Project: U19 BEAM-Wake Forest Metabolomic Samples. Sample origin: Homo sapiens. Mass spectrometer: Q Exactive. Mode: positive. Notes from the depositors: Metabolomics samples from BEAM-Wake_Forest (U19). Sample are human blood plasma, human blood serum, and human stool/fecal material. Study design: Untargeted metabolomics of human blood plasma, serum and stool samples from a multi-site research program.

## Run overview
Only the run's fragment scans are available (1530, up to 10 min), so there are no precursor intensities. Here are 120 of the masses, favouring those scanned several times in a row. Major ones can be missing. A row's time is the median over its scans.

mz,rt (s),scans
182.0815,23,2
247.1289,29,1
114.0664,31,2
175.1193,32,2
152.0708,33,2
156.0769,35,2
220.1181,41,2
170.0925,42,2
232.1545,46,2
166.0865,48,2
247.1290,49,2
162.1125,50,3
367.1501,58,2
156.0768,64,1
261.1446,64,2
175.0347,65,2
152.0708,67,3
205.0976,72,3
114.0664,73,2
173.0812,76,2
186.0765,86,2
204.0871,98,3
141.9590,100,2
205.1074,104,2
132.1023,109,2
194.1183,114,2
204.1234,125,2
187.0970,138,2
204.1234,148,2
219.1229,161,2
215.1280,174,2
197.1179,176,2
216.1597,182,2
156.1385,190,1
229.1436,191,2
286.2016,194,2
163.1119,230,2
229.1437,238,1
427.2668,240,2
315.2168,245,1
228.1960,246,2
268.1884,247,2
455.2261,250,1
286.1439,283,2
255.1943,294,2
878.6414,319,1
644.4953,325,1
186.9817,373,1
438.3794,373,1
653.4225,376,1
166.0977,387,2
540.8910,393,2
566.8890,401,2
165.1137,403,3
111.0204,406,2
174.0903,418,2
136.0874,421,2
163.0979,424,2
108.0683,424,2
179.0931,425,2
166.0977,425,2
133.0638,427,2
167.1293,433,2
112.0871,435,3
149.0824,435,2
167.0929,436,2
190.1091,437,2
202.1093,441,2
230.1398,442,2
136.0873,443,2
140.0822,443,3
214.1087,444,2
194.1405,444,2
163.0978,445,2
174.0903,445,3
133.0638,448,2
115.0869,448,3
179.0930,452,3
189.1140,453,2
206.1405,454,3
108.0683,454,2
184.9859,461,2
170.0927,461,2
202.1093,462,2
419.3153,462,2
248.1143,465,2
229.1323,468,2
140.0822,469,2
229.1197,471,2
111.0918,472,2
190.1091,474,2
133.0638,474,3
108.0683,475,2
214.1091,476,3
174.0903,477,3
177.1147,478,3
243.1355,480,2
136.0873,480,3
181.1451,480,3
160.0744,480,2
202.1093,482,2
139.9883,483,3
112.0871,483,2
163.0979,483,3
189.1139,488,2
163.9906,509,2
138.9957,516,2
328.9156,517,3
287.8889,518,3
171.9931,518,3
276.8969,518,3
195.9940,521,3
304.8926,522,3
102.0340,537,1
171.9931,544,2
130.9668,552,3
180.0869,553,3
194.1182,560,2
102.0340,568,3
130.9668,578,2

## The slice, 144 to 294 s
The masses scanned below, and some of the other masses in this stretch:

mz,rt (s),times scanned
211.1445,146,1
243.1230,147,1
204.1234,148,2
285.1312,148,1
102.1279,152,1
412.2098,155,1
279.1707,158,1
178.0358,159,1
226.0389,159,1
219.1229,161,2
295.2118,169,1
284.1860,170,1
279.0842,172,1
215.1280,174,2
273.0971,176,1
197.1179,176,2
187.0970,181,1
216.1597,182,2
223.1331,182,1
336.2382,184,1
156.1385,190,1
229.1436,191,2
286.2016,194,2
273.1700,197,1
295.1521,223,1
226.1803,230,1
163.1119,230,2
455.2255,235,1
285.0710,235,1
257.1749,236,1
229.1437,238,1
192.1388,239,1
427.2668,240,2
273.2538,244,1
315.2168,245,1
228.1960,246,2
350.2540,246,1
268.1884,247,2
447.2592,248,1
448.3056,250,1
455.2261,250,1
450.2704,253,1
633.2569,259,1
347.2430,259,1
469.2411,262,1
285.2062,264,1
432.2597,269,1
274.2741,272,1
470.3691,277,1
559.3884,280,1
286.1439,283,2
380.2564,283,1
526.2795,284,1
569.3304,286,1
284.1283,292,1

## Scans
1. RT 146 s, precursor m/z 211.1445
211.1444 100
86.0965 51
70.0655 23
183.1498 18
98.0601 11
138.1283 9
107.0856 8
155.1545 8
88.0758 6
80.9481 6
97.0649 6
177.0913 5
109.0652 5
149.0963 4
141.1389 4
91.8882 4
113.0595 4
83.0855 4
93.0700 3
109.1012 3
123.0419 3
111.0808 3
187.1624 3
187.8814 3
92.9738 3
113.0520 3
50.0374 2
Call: Formula C11H18N2O2, ion [M+H]+. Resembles Cyclo(proline-leucine) (CC(C)CC1NC(=O)C2CCCN2C1=O) but not peak for peak; possibly an isomer.
Annotated peaks: 70.0655 = C4H8N+ (C7H11NO2 lost) | 86.0965 = C5H12N+ (C6H7NO2 lost) | 98.0601 = C5H8NO+ (C6H11NO lost) | 138.1283 = C9H16N+ (C2H3NO2 lost) | 155.1545 = C9H19N2+ (C2O2 lost) | 183.1498 = C10H19N2O+ (CO lost) | 211.1444 = C11H19N2O2+ precursor

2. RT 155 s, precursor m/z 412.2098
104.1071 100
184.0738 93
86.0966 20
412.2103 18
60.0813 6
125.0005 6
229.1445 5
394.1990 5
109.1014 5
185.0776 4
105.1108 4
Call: Tentatively the lipid LPC 9:1;O (C17H34NO8P, [M+H]+). Confidence 0.75.
Annotated peaks: 60.0813 = C3H10N+ | 86.0966 = C5H12N+ | 104.1071 = C5H14NO+ | 109.1014 = C8H13+ | 125.0005 = C2H6O4P+ | 184.0738 = C5H15NO4P+ | 229.1445 = C12H21O4+ (C5H14NO4P lost) | 394.1990 = C17H33NO7P+ (H2O lost) | 412.2103 = C17H35NO8P+ precursor

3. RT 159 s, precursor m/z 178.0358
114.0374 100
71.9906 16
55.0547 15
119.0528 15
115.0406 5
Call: Level 2: sulforaphane | C6H11NOS2 | [M+H]+ | O=S(C)CCCCN=C=S.
Annotated peaks: 55.0547 = C4H7+ (C2H5NOS2 lost) | 71.9906 = C2H2NS+ (C4H10OS lost) | 114.0374 = C5H8NS+ (piece *CCCCN=C=S) | 119.0528 = C5H11OS+ (piece *CCCCS(C)=O)

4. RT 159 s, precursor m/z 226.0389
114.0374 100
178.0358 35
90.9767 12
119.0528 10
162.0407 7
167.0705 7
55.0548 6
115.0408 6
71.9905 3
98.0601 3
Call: Ion C7H16NOS3+, likely [M+H]+ of C7H15NOS3; structure open. Confidence 0.97. Class: Carboxylic acids and derivatives.
Annotated peaks: 55.0548 = C4H7+ (C3H9NOS3 lost) | 114.0374 = C5H8NS+ | 119.0528 = C5H11OS+ (C2H5NS2 lost) | 162.0407 = C6H12NS2+ (CH4OS lost) | 178.0358 = C6H12NOS2+ (CH4S lost)
Candidates for C7H15NOS3 [M+H]+, with the chance of each: 28% methyl N-(4-methylsulfinylbutyl)carbamodithioate, CSC(=S)NCCCCS(C)=O | 72% not listed

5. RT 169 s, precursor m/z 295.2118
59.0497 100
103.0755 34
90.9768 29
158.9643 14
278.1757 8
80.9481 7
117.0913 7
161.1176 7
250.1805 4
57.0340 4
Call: Ion C14H31O6+, likely [M+H]+ of C14H30O6; structure open. A better scan would help confirm this. Confidence 0.89.
Annotated peaks: 57.0340 = C3H5O+ | 59.0497 = C3H7O+ | 103.0755 = C5H11O2+ (C9H20O4 lost) | 117.0913 = C6H13O2+ (C8H18O4 lost) | 161.1176 = C8H17O3+ (C6H14O3 lost)

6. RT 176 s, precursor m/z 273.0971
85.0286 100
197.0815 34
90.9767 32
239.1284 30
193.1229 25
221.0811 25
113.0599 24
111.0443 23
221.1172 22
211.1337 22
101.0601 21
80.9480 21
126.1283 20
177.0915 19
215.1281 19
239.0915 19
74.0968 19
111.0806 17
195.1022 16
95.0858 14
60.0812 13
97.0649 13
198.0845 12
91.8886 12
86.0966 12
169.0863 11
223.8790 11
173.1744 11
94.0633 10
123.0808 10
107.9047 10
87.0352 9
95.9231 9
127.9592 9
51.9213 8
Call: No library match. Formula: undetermined. Losses from the precursor: C6H10O5 to 111.0443, C6H8O6 to 97.0649. Fragments with one fitting formula: 169.0863 C9H13O3+, 123.0808 C8H11O+, 113.0599 C6H9O2+, 111.0806 C7H11O+, 111.0443 C6H7O2+, 101.0601 C5H9O2+, 97.0649 C6H9O+, 95.0858 C7H11+, 86.0966 C5H12N+, 85.0286 C4H5O2+, 60.0812 C3H10N+. Possible markers: 85.0286 (the acylcarnitine marker).

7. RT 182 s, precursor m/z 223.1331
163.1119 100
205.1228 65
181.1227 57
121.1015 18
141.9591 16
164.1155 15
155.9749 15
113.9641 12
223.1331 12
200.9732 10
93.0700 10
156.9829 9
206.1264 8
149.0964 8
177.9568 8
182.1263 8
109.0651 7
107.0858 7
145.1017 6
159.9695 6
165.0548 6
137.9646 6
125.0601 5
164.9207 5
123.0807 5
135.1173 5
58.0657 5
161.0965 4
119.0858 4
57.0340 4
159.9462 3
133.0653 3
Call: Ion C13H19O3+, likely [M+H]+ of C13H18O3; structure open. Confidence 0.93.
Annotated peaks: 93.0700 = C7H9+ (C6H10O3 lost) | 107.0858 = C8H11+ (C5H8O3 lost) | 109.0651 = C7H9O+ (C6H10O2 lost) | 121.1015 = C9H13+ (C4H6O3 lost) | 123.0807 = C8H11O+ (C5H8O2 lost) | 125.0601 = C7H9O2+ (C6H10O lost) | 135.1173 = C10H15+ (C3H4O3 lost) | 145.1017 = C11H13+ (C2H6O3 lost) | 149.0964 = C10H13O+ (C3H6O2 lost) | 163.1119 = C11H15O+ (C2H4O2 lost) | 165.0548 = C9H9O3+ (C4H10 lost) | 181.1227 = C11H17O2+ (C2H2O lost) | 205.1228 = C13H17O2+ (H2O lost) | 223.1331 = C13H19O3+ precursor

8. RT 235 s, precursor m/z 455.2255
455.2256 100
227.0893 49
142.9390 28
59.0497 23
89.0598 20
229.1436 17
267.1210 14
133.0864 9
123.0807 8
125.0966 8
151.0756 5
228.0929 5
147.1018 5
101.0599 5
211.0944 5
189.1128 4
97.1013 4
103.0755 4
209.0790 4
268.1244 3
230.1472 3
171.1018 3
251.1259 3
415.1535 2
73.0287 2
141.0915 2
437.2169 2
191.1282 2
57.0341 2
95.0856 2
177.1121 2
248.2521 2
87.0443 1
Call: Ion C21H36NaO9+, likely [M+Na]+ of C21H36O9; structure open. Confidence 0.97.
Annotated peaks: 59.0497 = C3H7O+ | 73.0287 = C3H5O2+ | 89.0598 = C4H9O2+ | 97.1013 = C7H13+ | 101.0599 = C5H9O2+ | 103.0755 = C5H11O2+ | 123.0807 = C8H11O+ | 125.0966 = C8H13O+ | 133.0864 = C6H13O3+ | 141.0915 = C8H13O2+ | 147.1018 = C7H15O3+ | 151.0756 = C9H11O2+ | 171.1018 = C9H15O3+ | 189.1128 = C9H17O4+ | 209.0790 = C9H14NaO4+ | 211.0944 = C9H16NaO4+ | 227.0893 = C9H16NaO5+ | 229.1436 = C12H21O4+ | 251.1259 = C12H20NaO4+ | 267.1210 = C12H20NaO5+ (C9H16O4 lost) | 455.2256 = C21H36NaO9+ precursor

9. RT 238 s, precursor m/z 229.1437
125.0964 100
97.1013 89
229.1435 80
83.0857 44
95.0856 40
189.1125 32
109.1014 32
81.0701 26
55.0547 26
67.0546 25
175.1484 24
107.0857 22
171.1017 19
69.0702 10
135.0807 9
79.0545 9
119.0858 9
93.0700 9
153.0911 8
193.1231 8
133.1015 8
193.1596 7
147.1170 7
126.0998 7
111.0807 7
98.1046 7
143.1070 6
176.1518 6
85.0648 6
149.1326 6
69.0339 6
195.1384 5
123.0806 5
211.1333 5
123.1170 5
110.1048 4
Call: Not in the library, but it fragments like MG 9:1;O2 offset by -34.0055 = -H2O2. Likely C12H20O4, observed as [M+H]+. The formula is firmer than the structure.
Annotated peaks: 55.0547 = C4H7+ (C8H14O4 lost) | 67.0546 = C5H7+ (C7H14O4 lost) | 69.0339 = C4H5O+ (C8H16O3 lost) | 69.0702 = C5H9+ (C7H12O4 lost) | 79.0545 = C6H7+ (C6H14O4 lost) | 81.0701 = C6H9+ (C6H12O4 lost) | 83.0857 = C6H11+ (C6H10O4 lost) | 85.0648 = C5H9O+ (C7H12O3 lost) | 93.0700 = C7H9+ (C5H12O4 lost) | 95.0856 = C7H11+ (C5H10O4 lost) | 97.1013 = C7H13+ (C5H8O4 lost) | 107.0857 = C8H11+ (C4H10O4 lost) | 109.1014 = C8H13+ (C4H8O4 lost) | 111.0807 = C7H11O+ (C5H10O3 lost) | 119.0858 = C9H11+ | 125.0964 = C8H13O+ (C4H8O3 lost) | 135.0807 = C9H11O+ | 143.1070 = C8H15O2+ (C4H6O2 lost) | 153.0911 = C9H13O2+ (C3H8O2 lost) | 171.1017 = C9H15O3+ (C3H6O lost) | 189.1125 = C9H17O4+ (C3H4 lost) | 193.1231 = C12H17O2+ (2 H2O lost) | 229.1435 = C12H21O4+ precursor

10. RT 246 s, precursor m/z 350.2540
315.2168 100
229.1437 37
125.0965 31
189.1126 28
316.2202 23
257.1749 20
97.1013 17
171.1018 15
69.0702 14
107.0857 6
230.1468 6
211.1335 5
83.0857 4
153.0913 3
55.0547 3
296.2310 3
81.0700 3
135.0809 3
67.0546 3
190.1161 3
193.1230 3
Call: Ion C17H36NO6+, likely [M+NH4]+ of C17H32O6; structure open. Confidence 0.99.
Annotated peaks: 69.0702 = C5H9+ | 97.1013 = C7H13+ | 107.0857 = C8H11+ | 125.0965 = C8H13O+ | 171.1018 = C9H15O3+ | 189.1126 = C9H17O4+ (C8H19NO2 lost) | 257.1749 = C14H25O4+ | 315.2168 = C17H31O5+ (H2O + NH3 lost)

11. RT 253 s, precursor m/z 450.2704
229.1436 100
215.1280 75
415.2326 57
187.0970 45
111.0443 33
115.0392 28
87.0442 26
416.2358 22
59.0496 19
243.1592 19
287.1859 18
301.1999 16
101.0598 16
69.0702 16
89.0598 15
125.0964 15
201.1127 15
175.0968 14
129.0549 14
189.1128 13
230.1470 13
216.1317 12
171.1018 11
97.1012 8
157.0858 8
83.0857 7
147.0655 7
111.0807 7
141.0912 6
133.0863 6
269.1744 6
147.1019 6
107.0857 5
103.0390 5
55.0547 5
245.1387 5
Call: Ion C21H40NO9+, likely [M+NH4]+ of C21H36O9; structure open. Confidence 0.95.
Annotated peaks: 55.0547 = C4H7+ | 59.0496 = C3H7O+ | 69.0702 = C5H9+ | 83.0857 = C6H11+ | 87.0442 = C4H7O2+ | 89.0598 = C4H9O2+ | 97.1012 = C7H13+ | 101.0598 = C5H9O2+ | 103.0390 = C4H7O3+ | 107.0857 = C8H11+ | 111.0443 = C6H7O2+ | 111.0807 = C7H11O+ | 115.0392 = C5H7O3+ | 125.0964 = C8H13O+ | 129.0549 = C6H9O3+ | 133.0863 = C6H13O3+ | 141.0912 = C8H13O2+ | 147.0655 = C6H11O4+ | 147.1019 = C7H15O3+ | 157.0858 = C8H13O3+ | 171.1018 = C9H15O3+ | 175.0968 = C8H15O4+ | 187.0970 = C9H15O4+ | 189.1128 = C9H17O4+ | 201.1127 = C10H17O4+ | 215.1280 = C11H19O4+ | 229.1436 = C12H21O4+ | 243.1592 = C13H23O4+ | 245.1387 = C12H21O5+ | 269.1744 = C15H25O4+ (C6H15NO5 lost) | 287.1859 = C15H27O5+ (C6H13NO4 lost) | 415.2326 = C21H35O8+ (H2O + NH3 lost)

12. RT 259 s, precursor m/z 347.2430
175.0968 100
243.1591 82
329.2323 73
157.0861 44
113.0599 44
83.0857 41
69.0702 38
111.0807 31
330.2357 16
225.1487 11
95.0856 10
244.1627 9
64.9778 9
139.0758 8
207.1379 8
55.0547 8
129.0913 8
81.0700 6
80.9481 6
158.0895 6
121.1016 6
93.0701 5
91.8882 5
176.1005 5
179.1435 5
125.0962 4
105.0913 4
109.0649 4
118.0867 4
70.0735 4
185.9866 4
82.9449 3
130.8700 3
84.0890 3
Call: Ion C18H35O6+, likely [M+H]+ of C18H34O6; structure open. Confidence 0.96.
Annotated peaks: 55.0547 = C4H7+ | 69.0702 = C5H9+ | 81.0700 = C6H9+ | 83.0857 = C6H11+ | 93.0701 = C7H9+ | 95.0856 = C7H11+ | 111.0807 = C7H11O+ | 113.0599 = C6H9O2+ | 121.1016 = C9H13+ | 125.0962 = C8H13O+ | 129.0913 = C7H13O2+ | 139.0758 = C8H11O2+ | 157.0861 = C8H13O3+ (C10H22O3 lost) | 175.0968 = C8H15O4+ (C10H20O2 lost) | 179.1435 = C12H19O+ | 243.1591 = C13H23O4+ (C5H12O2 lost) | 329.2323 = C18H33O5+ (H2O lost)
Candidates for C18H34O6 [M+H]+, with the chance of each: 10% bis(5-hydroxypentyl) octanedioate, O=C(CCCCCCC(=O)OCCCCCO)OCCCCCO | 9% bis(3-hydroxy-2,2-dimethylpropyl) octanedioate, CC(C)(CO)COC(=O)CCCCCCC(=O)OCC(C)(C)CO | 81% not listed

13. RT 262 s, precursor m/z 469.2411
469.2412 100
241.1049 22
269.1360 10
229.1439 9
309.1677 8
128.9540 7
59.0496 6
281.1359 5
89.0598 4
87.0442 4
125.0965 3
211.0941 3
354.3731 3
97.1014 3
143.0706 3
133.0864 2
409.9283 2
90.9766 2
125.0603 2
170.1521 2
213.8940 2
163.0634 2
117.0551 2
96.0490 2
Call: Ion C22H38NaO9+, likely [M+Na]+ of C22H38O9; structure open. Confidence 0.95.
Annotated peaks: 59.0496 = C3H7O+ | 87.0442 = C4H7O2+ | 89.0598 = C4H9O2+ | 97.1014 = C7H13+ | 117.0551 = C5H9O3+ | 125.0603 = C7H9O2+ | 125.0965 = C8H13O+ | 133.0864 = C6H13O3+ | 143.0706 = C7H11O3+ | 211.0941 = C9H16NaO4+ | 229.1439 = C12H21O4+ | 241.1049 = C10H18NaO5+ | 269.1360 = C12H22NaO5+ | 281.1359 = C13H22NaO5+ (C9H16O4 lost) | 309.1677 = C15H26NaO5+ (C7H12O4 lost) | 469.2412 = C22H38NaO9+ precursor

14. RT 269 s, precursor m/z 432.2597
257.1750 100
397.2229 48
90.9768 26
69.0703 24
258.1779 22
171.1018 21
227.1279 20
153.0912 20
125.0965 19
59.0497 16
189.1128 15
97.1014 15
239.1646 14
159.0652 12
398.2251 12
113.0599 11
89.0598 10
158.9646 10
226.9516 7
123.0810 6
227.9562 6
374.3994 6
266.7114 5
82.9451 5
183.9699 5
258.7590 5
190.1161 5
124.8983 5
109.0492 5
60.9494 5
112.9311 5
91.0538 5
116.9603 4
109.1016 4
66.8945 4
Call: Ion C21H38NO8+, likely [M+NH4]+ of C21H34O8; structure open. Confidence 0.94.
Annotated peaks: 59.0497 = C3H7O+ | 69.0703 = C5H9+ | 89.0598 = C4H9O2+ | 91.0538 = C7H7+ | 97.1014 = C7H13+ | 109.0492 = C3H9O4+ | 109.1016 = C8H13+ | 113.0599 = C6H9O2+ | 123.0810 = C8H11O+ | 125.0965 = C8H13O+ | 153.0912 = C9H13O2+ | 159.0652 = C7H11O4+ | 171.1018 = C9H15O3+ | 189.1128 = C9H17O4+ | 227.1279 = C12H19O4+ | 239.1646 = C14H23O3+ (C7H15NO5 lost) | 257.1750 = C14H25O4+ (C7H13NO4 lost) | 397.2229 = C21H33O7+ (H2O + NH3 lost)

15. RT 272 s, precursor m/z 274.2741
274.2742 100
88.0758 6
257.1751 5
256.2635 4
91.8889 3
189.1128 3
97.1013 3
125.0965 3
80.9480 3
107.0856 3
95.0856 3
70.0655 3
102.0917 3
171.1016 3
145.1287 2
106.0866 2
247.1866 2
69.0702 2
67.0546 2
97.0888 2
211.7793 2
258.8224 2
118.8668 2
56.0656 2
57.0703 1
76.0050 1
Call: The ion is C16H36NO2+. Confidence 0.97.
Annotated peaks: 57.0703 = C4H9+ | 67.0546 = C5H7+ | 69.0702 = C5H9+ | 70.0655 = C4H8N+ | 88.0758 = C4H10NO+ (C12H26O lost) | 95.0856 = C7H11+ | 97.1013 = C7H13+ | 102.0917 = C5H12NO+ (C11H24O lost) | 106.0866 = C4H12NO2+ (C12H24 lost) | 107.0856 = C8H11+ | 125.0965 = C8H13O+ | 256.2635 = C16H34NO+ (H2O lost) | 274.2742 = C16H36NO2+ precursor

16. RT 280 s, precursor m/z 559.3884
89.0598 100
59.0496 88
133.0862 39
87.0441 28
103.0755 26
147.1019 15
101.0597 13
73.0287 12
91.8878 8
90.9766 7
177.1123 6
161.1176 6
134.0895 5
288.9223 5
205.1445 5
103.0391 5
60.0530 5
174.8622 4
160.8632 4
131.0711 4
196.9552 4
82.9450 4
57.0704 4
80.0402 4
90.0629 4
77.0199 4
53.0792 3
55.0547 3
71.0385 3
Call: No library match. Formula: undetermined. Fragments with one fitting formula: 161.1176 C8H17O3+, 147.1019 C7H15O3+, 133.0862 C6H13O3+, 103.0755 C5H11O2+, 101.0597 C5H9O2+, 89.0598 C4H9O2+, 87.0441 C4H7O2+, 73.0287 C3H5O2+, 59.0496 C3H7O+. Possible markers: 133.0862 (polyethylene glycol unit), 89.0598 (polyethylene glycol unit).

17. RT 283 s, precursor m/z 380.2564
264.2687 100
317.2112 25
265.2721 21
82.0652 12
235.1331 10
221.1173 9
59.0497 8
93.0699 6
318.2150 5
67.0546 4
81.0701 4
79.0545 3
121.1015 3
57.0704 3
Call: [M+H]+ of C18H38NO5P. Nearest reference: SPBP 18:1;O2; the fit is partial.
Annotated peaks: 57.0704 = C4H9+ | 67.0546 = C5H7+ | 79.0545 = C6H7+ | 81.0701 = C6H9+ | 82.0652 = C5H8N+ | 93.0699 = C7H9+ | 121.1015 = C9H13+

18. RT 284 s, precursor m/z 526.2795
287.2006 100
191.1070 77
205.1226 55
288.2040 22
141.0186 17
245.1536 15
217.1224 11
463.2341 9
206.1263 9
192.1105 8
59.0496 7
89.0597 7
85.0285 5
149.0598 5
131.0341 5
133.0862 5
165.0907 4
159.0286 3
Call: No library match. Formula: undetermined. Fragments with one fitting formula: 141.0186 C6H5O4+, 89.0597 C4H9O2+, 85.0285 C4H5O2+, 59.0496 C3H7O+.

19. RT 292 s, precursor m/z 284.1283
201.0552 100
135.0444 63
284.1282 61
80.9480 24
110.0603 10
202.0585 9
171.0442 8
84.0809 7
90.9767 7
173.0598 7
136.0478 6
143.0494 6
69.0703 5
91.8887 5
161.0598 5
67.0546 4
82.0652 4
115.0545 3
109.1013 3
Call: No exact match. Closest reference: Piperine, O=C(C=CC=Cc1ccc2c(c1)OCO2)N1CCCCC1 ([M+H]+ 286.1438), shifted by -2.0157 (-H2). That gives C17H17NO3 ([M+H]+). Treat the relationship as a lead only.
Annotated peaks: 67.0546 = C5H7+ | 69.0703 = C5H9+ | 82.0652 = C5H8N+ | 84.0809 = C5H10N+ | 110.0603 = C6H8NO+ (C11H10O2 lost) | 115.0545 = C9H7+ (C8H11NO3 lost) | 135.0444 = C8H7O2+ (C9H11NO lost) | 143.0494 = C10H7O+ (C7H11NO2 lost) | 171.0442 = C11H7O2+ (C6H11NO lost) | 173.0598 = C11H9O2+ (C6H9NO lost) | 201.0552 = C12H9O3+ (C5H9N lost) | 284.1282 = C17H18NO3+ precursor

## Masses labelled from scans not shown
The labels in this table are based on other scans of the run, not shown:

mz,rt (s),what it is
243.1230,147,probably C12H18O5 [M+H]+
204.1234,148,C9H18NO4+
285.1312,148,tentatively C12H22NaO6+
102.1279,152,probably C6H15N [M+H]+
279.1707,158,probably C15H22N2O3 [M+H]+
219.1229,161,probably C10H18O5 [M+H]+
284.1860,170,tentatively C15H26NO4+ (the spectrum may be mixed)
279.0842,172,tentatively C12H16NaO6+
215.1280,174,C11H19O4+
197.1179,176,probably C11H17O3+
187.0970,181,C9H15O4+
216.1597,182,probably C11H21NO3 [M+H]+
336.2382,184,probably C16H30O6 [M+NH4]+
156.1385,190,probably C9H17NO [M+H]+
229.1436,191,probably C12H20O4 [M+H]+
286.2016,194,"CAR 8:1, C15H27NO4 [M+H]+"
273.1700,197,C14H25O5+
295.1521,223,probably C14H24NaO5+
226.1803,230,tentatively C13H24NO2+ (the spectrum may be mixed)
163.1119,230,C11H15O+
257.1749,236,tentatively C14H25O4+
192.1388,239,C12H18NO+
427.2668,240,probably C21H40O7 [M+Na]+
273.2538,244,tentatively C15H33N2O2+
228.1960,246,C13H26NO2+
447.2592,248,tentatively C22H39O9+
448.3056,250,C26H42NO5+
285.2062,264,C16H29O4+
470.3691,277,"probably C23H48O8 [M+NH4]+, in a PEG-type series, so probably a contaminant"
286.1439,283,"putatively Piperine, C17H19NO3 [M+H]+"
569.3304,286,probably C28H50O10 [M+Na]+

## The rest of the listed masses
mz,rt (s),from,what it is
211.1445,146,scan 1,"tentatively Cyclo(proline-leucine) or an isomer, C11H18N2O2 [M+H]+"
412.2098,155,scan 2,"tentatively LPC 9:1;O, C17H34NO8P [M+H]+"
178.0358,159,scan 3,"putatively sulforaphane, C6H11NOS2 [M+H]+"
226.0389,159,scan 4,probably C7H15NOS3 [M+H]+
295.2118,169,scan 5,probably C14H30O6 [M+H]+
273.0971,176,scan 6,unknown
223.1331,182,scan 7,probably C13H18O3 [M+H]+
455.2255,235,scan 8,probably C21H36O9 [M+Na]+
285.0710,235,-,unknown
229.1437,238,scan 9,probably C12H20O4 [M+H]+
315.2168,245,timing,probably [M+H-H2O]+ of the molecule that gives 350.2540 (C17H32O6)
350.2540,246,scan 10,probably C17H32O6 [M+NH4]+
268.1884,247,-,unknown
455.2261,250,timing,probably [M+Na]+ of the molecule that gives 450.2704 (C21H36O9)
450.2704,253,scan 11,probably C21H36O9 [M+NH4]+
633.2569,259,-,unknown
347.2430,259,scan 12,probably C18H34O6 [M+H]+
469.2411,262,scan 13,probably C22H38O9 [M+Na]+
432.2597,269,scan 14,probably C21H34O8 [M+NH4]+
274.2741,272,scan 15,C16H36NO2+
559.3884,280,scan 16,unknown
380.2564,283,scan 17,"tentatively SPBP 18:1;O2 or an isomer, C18H38NO5P [M+H]+"
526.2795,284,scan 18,unknown
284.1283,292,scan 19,probably C17H17NO3 [M+H]+

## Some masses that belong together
- At 246 s, 2 masses probably come from one molecule, C17H32O6: 350.2540 [M+NH4]+ and 315.2168 [M+H-H2O]+.
- At 253 s, 2 masses probably come from one molecule, C21H36O9: 450.2704 [M+NH4]+ and 455.2261 [M+Na]+.